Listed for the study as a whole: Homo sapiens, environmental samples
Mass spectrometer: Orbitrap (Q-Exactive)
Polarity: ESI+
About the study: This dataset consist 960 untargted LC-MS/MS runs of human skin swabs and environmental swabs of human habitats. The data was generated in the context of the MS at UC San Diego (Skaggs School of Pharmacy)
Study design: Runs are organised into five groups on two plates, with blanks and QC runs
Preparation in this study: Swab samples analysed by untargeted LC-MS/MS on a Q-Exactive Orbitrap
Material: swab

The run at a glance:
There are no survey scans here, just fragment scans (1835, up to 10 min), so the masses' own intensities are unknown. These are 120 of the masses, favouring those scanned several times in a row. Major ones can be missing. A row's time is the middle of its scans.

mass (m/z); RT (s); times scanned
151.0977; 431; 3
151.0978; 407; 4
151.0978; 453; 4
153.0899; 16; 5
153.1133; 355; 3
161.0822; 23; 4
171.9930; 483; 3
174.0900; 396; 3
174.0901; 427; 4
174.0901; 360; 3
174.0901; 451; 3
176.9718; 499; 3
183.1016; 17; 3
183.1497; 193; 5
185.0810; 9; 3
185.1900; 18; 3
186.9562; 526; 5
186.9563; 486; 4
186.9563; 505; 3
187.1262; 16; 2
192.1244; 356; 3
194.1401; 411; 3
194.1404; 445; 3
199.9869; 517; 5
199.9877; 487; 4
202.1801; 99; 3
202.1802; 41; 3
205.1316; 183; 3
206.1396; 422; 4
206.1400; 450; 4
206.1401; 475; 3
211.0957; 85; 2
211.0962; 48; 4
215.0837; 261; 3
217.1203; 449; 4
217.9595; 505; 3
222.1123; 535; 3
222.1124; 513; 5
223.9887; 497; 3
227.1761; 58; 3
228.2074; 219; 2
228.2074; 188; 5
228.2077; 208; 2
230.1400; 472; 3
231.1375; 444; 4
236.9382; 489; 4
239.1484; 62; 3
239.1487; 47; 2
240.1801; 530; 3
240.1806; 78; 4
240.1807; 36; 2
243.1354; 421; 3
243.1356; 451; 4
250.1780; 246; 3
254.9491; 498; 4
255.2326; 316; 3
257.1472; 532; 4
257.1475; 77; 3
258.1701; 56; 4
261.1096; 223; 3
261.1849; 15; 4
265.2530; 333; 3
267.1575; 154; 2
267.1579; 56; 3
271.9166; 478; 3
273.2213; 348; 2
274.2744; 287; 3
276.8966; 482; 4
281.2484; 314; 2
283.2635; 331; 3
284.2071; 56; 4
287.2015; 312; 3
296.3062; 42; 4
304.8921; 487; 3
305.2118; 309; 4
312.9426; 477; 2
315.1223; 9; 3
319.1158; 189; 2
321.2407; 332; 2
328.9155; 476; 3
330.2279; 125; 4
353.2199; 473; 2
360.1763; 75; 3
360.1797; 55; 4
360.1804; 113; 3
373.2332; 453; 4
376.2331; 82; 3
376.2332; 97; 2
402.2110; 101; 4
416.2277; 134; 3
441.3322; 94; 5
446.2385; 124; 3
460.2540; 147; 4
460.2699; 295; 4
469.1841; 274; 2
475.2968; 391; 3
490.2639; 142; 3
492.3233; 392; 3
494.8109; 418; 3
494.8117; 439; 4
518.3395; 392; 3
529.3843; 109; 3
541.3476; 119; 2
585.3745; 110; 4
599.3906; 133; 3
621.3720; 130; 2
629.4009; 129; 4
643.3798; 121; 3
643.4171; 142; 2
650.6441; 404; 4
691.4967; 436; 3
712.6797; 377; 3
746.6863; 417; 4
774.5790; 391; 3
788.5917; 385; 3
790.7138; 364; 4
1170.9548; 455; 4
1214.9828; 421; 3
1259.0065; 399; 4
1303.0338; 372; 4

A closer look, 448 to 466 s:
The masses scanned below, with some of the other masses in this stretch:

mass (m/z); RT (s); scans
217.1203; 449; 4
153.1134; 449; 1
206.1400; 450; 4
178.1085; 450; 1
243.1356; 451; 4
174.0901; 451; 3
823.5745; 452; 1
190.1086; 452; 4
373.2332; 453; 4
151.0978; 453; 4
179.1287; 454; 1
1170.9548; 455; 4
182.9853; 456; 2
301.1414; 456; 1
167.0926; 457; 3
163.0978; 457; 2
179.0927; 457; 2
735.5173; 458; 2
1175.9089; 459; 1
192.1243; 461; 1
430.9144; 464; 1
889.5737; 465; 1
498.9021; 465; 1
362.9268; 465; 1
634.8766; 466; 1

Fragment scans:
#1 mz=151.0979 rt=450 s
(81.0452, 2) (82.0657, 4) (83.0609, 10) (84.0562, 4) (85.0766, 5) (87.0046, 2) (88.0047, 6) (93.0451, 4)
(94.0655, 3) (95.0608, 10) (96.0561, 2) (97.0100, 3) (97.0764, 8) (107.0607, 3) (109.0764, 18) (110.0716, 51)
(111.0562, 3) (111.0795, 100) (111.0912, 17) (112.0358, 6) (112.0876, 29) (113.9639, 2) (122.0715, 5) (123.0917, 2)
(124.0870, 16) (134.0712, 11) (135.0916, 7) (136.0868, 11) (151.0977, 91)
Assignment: The ion is C7H11N4+.
Peak assignments: m/z 151.0977 precursor; m/z 134.0712 C7H8N3+ loss of NH3; m/z 124.0870 C6H10N3+ loss of HCN; m/z 122.0715 C6H8N3+ loss of CH3N; m/z 112.0876 C5H10N3+ loss of C2HN; m/z 111.0912 C6H11N2+ loss of CN2; m/z 110.0716 C5H8N3+ loss of C2H3N; m/z 109.0764 C6H9N2+ loss of CH2N2; m/z 97.0764 C5H9N2+ loss of C2H2N2; m/z 95.0608 C5H7N2+ loss of C2H4N2; m/z 85.0766 C4H9N2+ loss of C3H2N2; m/z 84.0562 C3H6N3+ loss of C4H5N; m/z 83.0609 C4H7N2+ loss of C3H4N2

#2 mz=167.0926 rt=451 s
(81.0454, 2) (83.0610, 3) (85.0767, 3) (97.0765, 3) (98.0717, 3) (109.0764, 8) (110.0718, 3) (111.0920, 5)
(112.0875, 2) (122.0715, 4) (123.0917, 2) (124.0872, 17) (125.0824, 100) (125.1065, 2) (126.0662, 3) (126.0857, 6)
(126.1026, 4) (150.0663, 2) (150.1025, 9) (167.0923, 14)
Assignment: C7H11N4O+; most likely C7H10N4O as [M+H]+. No structure assigned.
Possible structures for C7H10N4O [M+H]+ (probability): 0.06 CC(=O)Nc1nc(C)nc(C)n1 (in silico); 0.05 CC(=O)Nc1nnc(C)c(C)n1 (in silico); 0.04 N-[6-(methylamino)pyrimidin-4-yl]acetamide, CNc1cc(NC(C)=O)ncn1; 0.85 something else
Peak assignments: m/z 167.0923 precursor; m/z 125.0824 C5H9N4+ loss of C2H2O; m/z 124.0872 C6H10N3+ loss of HNCO; m/z 122.0715 C6H8N3+ loss of CH3NO; m/z 111.0920 C6H11N2+ loss of CN2O; m/z 109.0764 C6H9N2+ loss of CH2N2O

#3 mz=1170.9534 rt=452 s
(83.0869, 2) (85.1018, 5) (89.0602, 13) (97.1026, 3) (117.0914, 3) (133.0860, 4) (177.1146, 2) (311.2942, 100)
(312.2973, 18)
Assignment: Low-mass fragments fit 89.0602 C4H9O2+, 85.1018 C6H13+.

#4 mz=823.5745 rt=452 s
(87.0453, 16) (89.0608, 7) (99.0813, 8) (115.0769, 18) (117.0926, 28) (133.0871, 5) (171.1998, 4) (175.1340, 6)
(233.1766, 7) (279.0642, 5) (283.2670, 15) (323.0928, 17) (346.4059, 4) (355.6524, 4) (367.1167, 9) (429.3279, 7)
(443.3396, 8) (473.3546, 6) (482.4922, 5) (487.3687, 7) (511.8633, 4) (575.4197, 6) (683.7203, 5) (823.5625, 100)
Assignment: Low-mass fragments fit 133.0871 C6H13O3+, 99.0813 C6H11O+, 89.0608 C4H9O2+, 87.0453 C4H7O2+. Commonly read as 133.0871 (polyethylene glycol unit), 89.0608 (polyethylene glycol unit), though other structures fit.

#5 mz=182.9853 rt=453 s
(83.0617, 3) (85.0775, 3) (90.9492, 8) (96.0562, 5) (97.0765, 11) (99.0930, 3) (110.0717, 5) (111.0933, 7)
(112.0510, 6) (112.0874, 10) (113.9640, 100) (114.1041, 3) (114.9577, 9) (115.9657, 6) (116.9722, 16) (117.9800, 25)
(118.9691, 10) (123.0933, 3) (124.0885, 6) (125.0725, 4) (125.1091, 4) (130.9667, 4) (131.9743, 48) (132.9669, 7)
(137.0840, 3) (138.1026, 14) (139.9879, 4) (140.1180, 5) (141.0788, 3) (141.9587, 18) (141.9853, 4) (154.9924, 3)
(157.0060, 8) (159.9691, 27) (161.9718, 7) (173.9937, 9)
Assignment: Likely inorganic or metal-containing ion.

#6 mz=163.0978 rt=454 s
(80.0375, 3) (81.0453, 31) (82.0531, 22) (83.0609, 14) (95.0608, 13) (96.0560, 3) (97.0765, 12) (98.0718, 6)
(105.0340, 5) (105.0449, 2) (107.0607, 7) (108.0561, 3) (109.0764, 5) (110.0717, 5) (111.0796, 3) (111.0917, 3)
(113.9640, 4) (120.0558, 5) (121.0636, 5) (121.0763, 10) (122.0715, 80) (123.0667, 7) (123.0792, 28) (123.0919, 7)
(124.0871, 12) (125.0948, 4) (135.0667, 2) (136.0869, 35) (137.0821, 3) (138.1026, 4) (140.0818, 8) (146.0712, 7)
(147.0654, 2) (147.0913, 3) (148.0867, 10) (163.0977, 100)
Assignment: The ion is C8H11N4+.
Peak assignments: m/z 163.0977 precursor; m/z 146.0712 C8H8N3+ loss of NH3; m/z 136.0869 C7H10N3+ loss of HCN; m/z 124.0871 C6H10N3+ loss of C2HN; m/z 123.0919 C7H11N2+ loss of CN2; m/z 123.0792 C6H9N3+•; m/z 123.0667 C5H7N4+ loss of C3H4; m/z 122.0715 C6H8N3+ loss of C2H3N; m/z 121.0763 C7H9N2+ loss of CH2N2; m/z 120.0558 C6H6N3+ loss of C2H5N; m/z 110.0717 C5H8N3+ loss of C3H3N; m/z 109.0764 C6H9N2+ loss of C2H2N2; m/z 108.0561 C5H6N3+ loss of C3H5N; m/z 107.0607 C6H7N2+ loss of C2H4N2; m/z 98.0718 C4H8N3+ loss of C4H3N; m/z 97.0765 C5H9N2+ loss of C3H2N2; m/z 95.0608 C5H7N2+ loss of C3H4N2; m/z 83.0609 C4H7N2+ loss of C4H4N2; m/z 81.0453 C4H5N2+ loss of C4H6N2

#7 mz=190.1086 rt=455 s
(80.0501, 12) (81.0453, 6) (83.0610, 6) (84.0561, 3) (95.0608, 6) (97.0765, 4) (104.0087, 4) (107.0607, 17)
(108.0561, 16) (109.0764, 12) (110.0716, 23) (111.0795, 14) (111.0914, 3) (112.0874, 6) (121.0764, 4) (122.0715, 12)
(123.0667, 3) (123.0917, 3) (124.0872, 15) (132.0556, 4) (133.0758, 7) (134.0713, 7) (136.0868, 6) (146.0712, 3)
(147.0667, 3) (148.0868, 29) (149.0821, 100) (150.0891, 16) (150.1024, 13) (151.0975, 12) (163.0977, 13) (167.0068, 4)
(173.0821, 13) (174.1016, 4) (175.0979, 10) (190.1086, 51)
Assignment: The ion is C9H12N5+.
Peak assignments: m/z 190.1086 precursor; m/z 173.0821 C9H9N4+ loss of NH3; m/z 163.0977 C8H11N4+ loss of HCN; m/z 151.0975 C7H11N4+ loss of C2HN; m/z 150.1024 C8H12N3+ loss of CN2; m/z 149.0821 C7H9N4+ loss of C2H3N; m/z 148.0868 C8H10N3+ loss of CH2N2; m/z 136.0868 C7H10N3+ loss of C2H2N2; m/z 134.0713 C7H8N3+ loss of C2H4N2; m/z 133.0758 C8H9N2+ loss of CH3N3; m/z 132.0556 C7H6N3+ loss of C2H6N2; m/z 124.0872 C6H10N3+ loss of C3H2N2; m/z 122.0715 C6H8N3+ loss of C3H4N2; m/z 121.0764 C7H9N2+ loss of C2H3N3; m/z 112.0874 C5H10N3+ loss of C4H2N2; m/z 110.0716 C5H8N3+ loss of C4H4N2; m/z 109.0764 C6H9N2+ loss of C3H3N3; m/z 108.0561 C5H6N3+ loss of C4H6N2; m/z 107.0607 C6H7N2+ loss of C3H5N3; m/z 97.0765 C5H9N2+ loss of C4H3N3; m/z 95.0608 C5H7N2+ loss of C4H5N3; m/z 83.0610 C4H7N2+; m/z 81.0453 C4H5N2+; m/z 80.0501 C5H6N+

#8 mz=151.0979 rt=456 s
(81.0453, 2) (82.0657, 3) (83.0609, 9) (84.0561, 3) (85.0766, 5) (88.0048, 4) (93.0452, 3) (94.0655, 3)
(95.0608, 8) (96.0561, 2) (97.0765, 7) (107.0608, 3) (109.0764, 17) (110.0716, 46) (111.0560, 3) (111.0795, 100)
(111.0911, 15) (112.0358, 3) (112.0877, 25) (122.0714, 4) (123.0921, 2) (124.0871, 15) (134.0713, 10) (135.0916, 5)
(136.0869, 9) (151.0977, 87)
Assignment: The ion is C7H11N4+.
Peak assignments: m/z 151.0977 precursor; m/z 134.0713 C7H8N3+ loss of NH3; m/z 124.0871 C6H10N3+ loss of HCN; m/z 122.0714 C6H8N3+ loss of CH3N; m/z 112.0877 C5H10N3+ loss of C2HN; m/z 111.0911 C6H11N2+ loss of CN2; m/z 110.0716 C5H8N3+ loss of C2H3N; m/z 109.0764 C6H9N2+ loss of CH2N2; m/z 97.0765 C5H9N2+ loss of C2H2N2; m/z 95.0608 C5H7N2+ loss of C2H4N2; m/z 85.0766 C4H9N2+ loss of C3H2N2; m/z 83.0609 C4H7N2+ loss of C3H4N2

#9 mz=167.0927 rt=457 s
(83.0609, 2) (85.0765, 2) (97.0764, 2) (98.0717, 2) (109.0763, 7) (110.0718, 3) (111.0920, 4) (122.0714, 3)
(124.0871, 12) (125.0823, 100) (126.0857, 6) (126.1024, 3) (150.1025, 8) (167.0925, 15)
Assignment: C7H11N4O+; most likely C7H10N4O as [M+H]+. No structure assigned. Likely class: Organonitrogen compounds.
Possible structures for C7H10N4O [M+H]+ (probability): 0.06 CC(=O)Nc1nc(C)nc(C)n1 (in silico); 0.05 CC(=O)Nc1nnc(C)c(C)n1 (in silico); 0.04 N-[6-(methylamino)pyrimidin-4-yl]acetamide, CNc1cc(NC(C)=O)ncn1; 0.85 something else
Peak assignments: m/z 167.0925 precursor; m/z 125.0823 C5H9N4+ loss of C2H2O; m/z 124.0871 C6H10N3+ loss of HNCO; m/z 109.0763 C6H9N2+ loss of CH2N2O

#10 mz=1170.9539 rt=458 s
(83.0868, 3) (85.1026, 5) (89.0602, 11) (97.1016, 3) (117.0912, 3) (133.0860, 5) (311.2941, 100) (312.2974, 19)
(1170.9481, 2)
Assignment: Low-mass fragments fit 89.0602 C4H9O2+, 85.1026 C6H13+.

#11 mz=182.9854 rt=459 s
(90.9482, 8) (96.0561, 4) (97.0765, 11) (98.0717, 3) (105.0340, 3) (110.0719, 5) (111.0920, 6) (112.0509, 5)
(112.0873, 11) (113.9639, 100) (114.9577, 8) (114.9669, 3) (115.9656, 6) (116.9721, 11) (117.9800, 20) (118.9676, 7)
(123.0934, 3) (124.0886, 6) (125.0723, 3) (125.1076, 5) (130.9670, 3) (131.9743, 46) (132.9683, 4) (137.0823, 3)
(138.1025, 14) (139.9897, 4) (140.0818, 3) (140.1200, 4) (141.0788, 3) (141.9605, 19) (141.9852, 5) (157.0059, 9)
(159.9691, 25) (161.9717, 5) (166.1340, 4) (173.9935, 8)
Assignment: Likely inorganic or metal-containing ion.

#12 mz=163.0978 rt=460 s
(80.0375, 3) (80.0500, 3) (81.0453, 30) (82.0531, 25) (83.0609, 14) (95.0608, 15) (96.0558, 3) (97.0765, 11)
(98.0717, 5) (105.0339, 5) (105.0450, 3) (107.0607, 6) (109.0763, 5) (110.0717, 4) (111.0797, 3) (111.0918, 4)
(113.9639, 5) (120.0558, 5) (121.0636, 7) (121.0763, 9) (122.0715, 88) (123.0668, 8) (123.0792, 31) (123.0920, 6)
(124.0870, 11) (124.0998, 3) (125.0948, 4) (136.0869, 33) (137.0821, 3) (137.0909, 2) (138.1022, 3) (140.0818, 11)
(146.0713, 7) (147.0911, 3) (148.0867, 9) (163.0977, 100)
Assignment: The ion is C8H11N4+.
Peak assignments: m/z 163.0977 precursor; m/z 146.0713 C8H8N3+ loss of NH3; m/z 136.0869 C7H10N3+ loss of HCN; m/z 124.0870 C6H10N3+ loss of C2HN; m/z 123.0920 C7H11N2+ loss of CN2; m/z 123.0792 C6H9N3+•; m/z 123.0668 C5H7N4+ loss of C3H4; m/z 122.0715 C6H8N3+ loss of C2H3N; m/z 121.0763 C7H9N2+ loss of CH2N2; m/z 120.0558 C6H6N3+ loss of C2H5N; m/z 110.0717 C5H8N3+ loss of C3H3N; m/z 109.0763 C6H9N2+ loss of C2H2N2; m/z 107.0607 C6H7N2+ loss of C2H4N2; m/z 98.0717 C4H8N3+ loss of C4H3N; m/z 97.0765 C5H9N2+ loss of C3H2N2; m/z 95.0608 C5H7N2+ loss of C3H4N2; m/z 83.0609 C4H7N2+ loss of C4H4N2; m/z 81.0453 C4H5N2+ loss of C4H6N2

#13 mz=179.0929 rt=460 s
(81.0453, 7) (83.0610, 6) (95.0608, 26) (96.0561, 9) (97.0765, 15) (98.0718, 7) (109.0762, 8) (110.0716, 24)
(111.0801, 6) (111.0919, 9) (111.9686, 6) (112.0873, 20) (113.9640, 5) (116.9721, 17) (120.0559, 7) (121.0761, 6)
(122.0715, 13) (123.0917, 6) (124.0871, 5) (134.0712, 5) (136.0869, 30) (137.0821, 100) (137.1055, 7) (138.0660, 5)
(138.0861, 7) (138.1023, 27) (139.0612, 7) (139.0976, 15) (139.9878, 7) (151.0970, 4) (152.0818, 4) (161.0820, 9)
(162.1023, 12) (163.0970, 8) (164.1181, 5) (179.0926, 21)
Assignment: C8H11N4O+; most likely C8H10N4O as [M+H]+. No structure assigned.
Peak assignments: m/z 179.0926 precursor; m/z 161.0820 C8H9N4+ loss of H2O; m/z 139.0612 C5H7N4O+ loss of C3H4; m/z 138.0660 C6H8N3O+ loss of C2H3N; m/z 137.0821 C6H9N4+ loss of C2H2O; m/z 136.0869 C7H10N3+ loss of HNCO; m/z 134.0712 C7H8N3+ loss of CH3NO; m/z 124.0871 C6H10N3+ loss of C2HNO; m/z 123.0917 C7H11N2+ loss of CN2O; m/z 122.0715 C6H8N3+ loss of C2H3NO; m/z 121.0761 C7H9N2+ loss of CH2N2O; m/z 120.0559 C6H6N3+ loss of C2H5NO; m/z 112.0873 C5H10N3+ loss of C3HNO; m/z 111.0919 C6H11N2+ loss of C2N2O; m/z 110.0716 C5H8N3+ loss of C3H3NO; m/z 109.0762 C6H9N2+ loss of C2H2N2O; m/z 98.0718 C4H8N3+ loss of C4H3NO; m/z 97.0765 C5H9N2+ loss of C3H2N2O; m/z 96.0561 C4H6N3+ loss of C4H5NO; m/z 95.0608 C5H7N2+ loss of C3H4N2O; m/z 83.0610 C4H7N2+ loss of C4H4N2O; m/z 81.0453 C4H5N2+ loss of C4H6N2O

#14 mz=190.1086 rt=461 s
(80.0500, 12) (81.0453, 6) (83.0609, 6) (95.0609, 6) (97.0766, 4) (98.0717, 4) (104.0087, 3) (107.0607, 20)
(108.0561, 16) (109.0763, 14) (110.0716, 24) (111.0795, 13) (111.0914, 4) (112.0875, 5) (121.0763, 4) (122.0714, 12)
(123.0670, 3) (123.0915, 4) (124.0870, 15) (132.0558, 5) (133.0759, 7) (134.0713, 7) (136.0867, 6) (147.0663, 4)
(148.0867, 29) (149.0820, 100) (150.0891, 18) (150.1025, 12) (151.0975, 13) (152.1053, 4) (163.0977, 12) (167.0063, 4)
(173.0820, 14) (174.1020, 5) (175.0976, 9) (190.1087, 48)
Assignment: The ion is C9H12N5+.
Peak assignments: m/z 190.1087 precursor; m/z 173.0820 C9H9N4+ loss of NH3; m/z 163.0977 C8H11N4+ loss of HCN; m/z 151.0975 C7H11N4+ loss of C2HN; m/z 150.1025 C8H12N3+ loss of CN2; m/z 149.0820 C7H9N4+ loss of C2H3N; m/z 148.0867 C8H10N3+ loss of CH2N2; m/z 136.0867 C7H10N3+ loss of C2H2N2; m/z 134.0713 C7H8N3+ loss of C2H4N2; m/z 133.0759 C8H9N2+ loss of CH3N3; m/z 132.0558 C7H6N3+ loss of C2H6N2; m/z 124.0870 C6H10N3+ loss of C3H2N2; m/z 122.0714 C6H8N3+ loss of C3H4N2; m/z 112.0875 C5H10N3+ loss of C4H2N2; m/z 110.0716 C5H8N3+ loss of C4H4N2; m/z 109.0763 C6H9N2+ loss of C3H3N3; m/z 108.0561 C5H6N3+ loss of C4H6N2; m/z 107.0607 C6H7N2+ loss of C3H5N3; m/z 97.0766 C5H9N2+ loss of C4H3N3; m/z 95.0609 C5H7N2+ loss of C4H5N3; m/z 83.0609 C4H7N2+; m/z 81.0453 C4H5N2+; m/z 80.0500 C5H6N+

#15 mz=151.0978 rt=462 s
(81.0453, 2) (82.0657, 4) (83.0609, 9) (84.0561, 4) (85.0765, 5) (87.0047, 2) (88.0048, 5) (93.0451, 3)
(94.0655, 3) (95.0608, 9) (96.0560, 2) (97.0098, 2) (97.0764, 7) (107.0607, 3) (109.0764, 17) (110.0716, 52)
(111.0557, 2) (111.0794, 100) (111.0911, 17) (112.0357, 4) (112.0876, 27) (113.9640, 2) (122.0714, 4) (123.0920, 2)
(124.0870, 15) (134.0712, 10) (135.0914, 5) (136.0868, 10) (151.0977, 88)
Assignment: The ion is C7H11N4+.
Peak assignments: m/z 151.0977 precursor; m/z 134.0712 C7H8N3+ loss of NH3; m/z 124.0870 C6H10N3+ loss of HCN; m/z 122.0714 C6H8N3+ loss of CH3N; m/z 112.0876 C5H10N3+ loss of C2HN; m/z 111.0911 C6H11N2+ loss of CN2; m/z 110.0716 C5H8N3+ loss of C2H3N; m/z 109.0764 C6H9N2+ loss of CH2N2; m/z 97.0764 C5H9N2+ loss of C2H2N2; m/z 95.0608 C5H7N2+ loss of C2H4N2; m/z 85.0765 C4H9N2+ loss of C3H2N2; m/z 84.0561 C3H6N3+ loss of C4H5N; m/z 83.0609 C4H7N2+ loss of C3H4N2

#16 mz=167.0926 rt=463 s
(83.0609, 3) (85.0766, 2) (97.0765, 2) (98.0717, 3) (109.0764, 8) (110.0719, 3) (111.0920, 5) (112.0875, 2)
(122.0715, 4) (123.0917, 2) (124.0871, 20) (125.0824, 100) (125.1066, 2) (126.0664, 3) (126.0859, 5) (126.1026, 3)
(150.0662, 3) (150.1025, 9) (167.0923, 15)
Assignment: C7H11N4O+; most likely C7H10N4O as [M+H]+. No structure assigned.
Possible structures for C7H10N4O [M+H]+ (probability): 0.06 CC(=O)Nc1nc(C)nc(C)n1 (in silico); 0.05 CC(=O)Nc1nnc(C)c(C)n1 (in silico); 0.04 N-[6-(methylamino)pyrimidin-4-yl]acetamide, CNc1cc(NC(C)=O)ncn1; 0.85 something else
Peak assignments: m/z 167.0923 precursor; m/z 125.0824 C5H9N4+ loss of C2H2O; m/z 124.0871 C6H10N3+ loss of HNCO; m/z 122.0715 C6H8N3+ loss of CH3NO; m/z 111.0920 C6H11N2+ loss of CN2O; m/z 109.0764 C6H9N2+ loss of CH2N2O

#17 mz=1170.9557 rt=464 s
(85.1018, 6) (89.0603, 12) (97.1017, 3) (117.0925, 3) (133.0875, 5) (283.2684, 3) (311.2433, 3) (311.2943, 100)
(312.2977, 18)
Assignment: Low-mass fragments fit 89.0603 C4H9O2+, 85.1018 C6H13+.

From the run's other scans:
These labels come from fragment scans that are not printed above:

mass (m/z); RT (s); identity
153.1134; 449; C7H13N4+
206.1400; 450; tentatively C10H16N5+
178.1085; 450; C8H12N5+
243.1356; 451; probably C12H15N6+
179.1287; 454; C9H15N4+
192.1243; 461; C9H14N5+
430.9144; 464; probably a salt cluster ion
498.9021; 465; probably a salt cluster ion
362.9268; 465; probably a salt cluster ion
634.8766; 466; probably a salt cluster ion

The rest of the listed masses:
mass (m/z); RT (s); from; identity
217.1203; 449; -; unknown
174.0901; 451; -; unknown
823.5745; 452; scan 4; unknown
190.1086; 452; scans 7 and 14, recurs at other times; C9H12N5+ (perhaps background, or a peak's tail)
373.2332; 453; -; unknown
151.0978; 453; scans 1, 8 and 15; C7H11N4+
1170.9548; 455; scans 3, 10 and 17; unknown
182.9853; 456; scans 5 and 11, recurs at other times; probably an inorganic or metal-containing ion (perhaps background, or a peak's tail)
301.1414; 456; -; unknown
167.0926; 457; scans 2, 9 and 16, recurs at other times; probably C7H10N4O [M+H]+ (perhaps background, or a peak's tail)
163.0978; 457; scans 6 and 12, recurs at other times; C8H11N4+ (perhaps background, or a peak's tail)
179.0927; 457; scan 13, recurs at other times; probably C8H10N4O [M+H]+ (perhaps background, or a peak's tail)
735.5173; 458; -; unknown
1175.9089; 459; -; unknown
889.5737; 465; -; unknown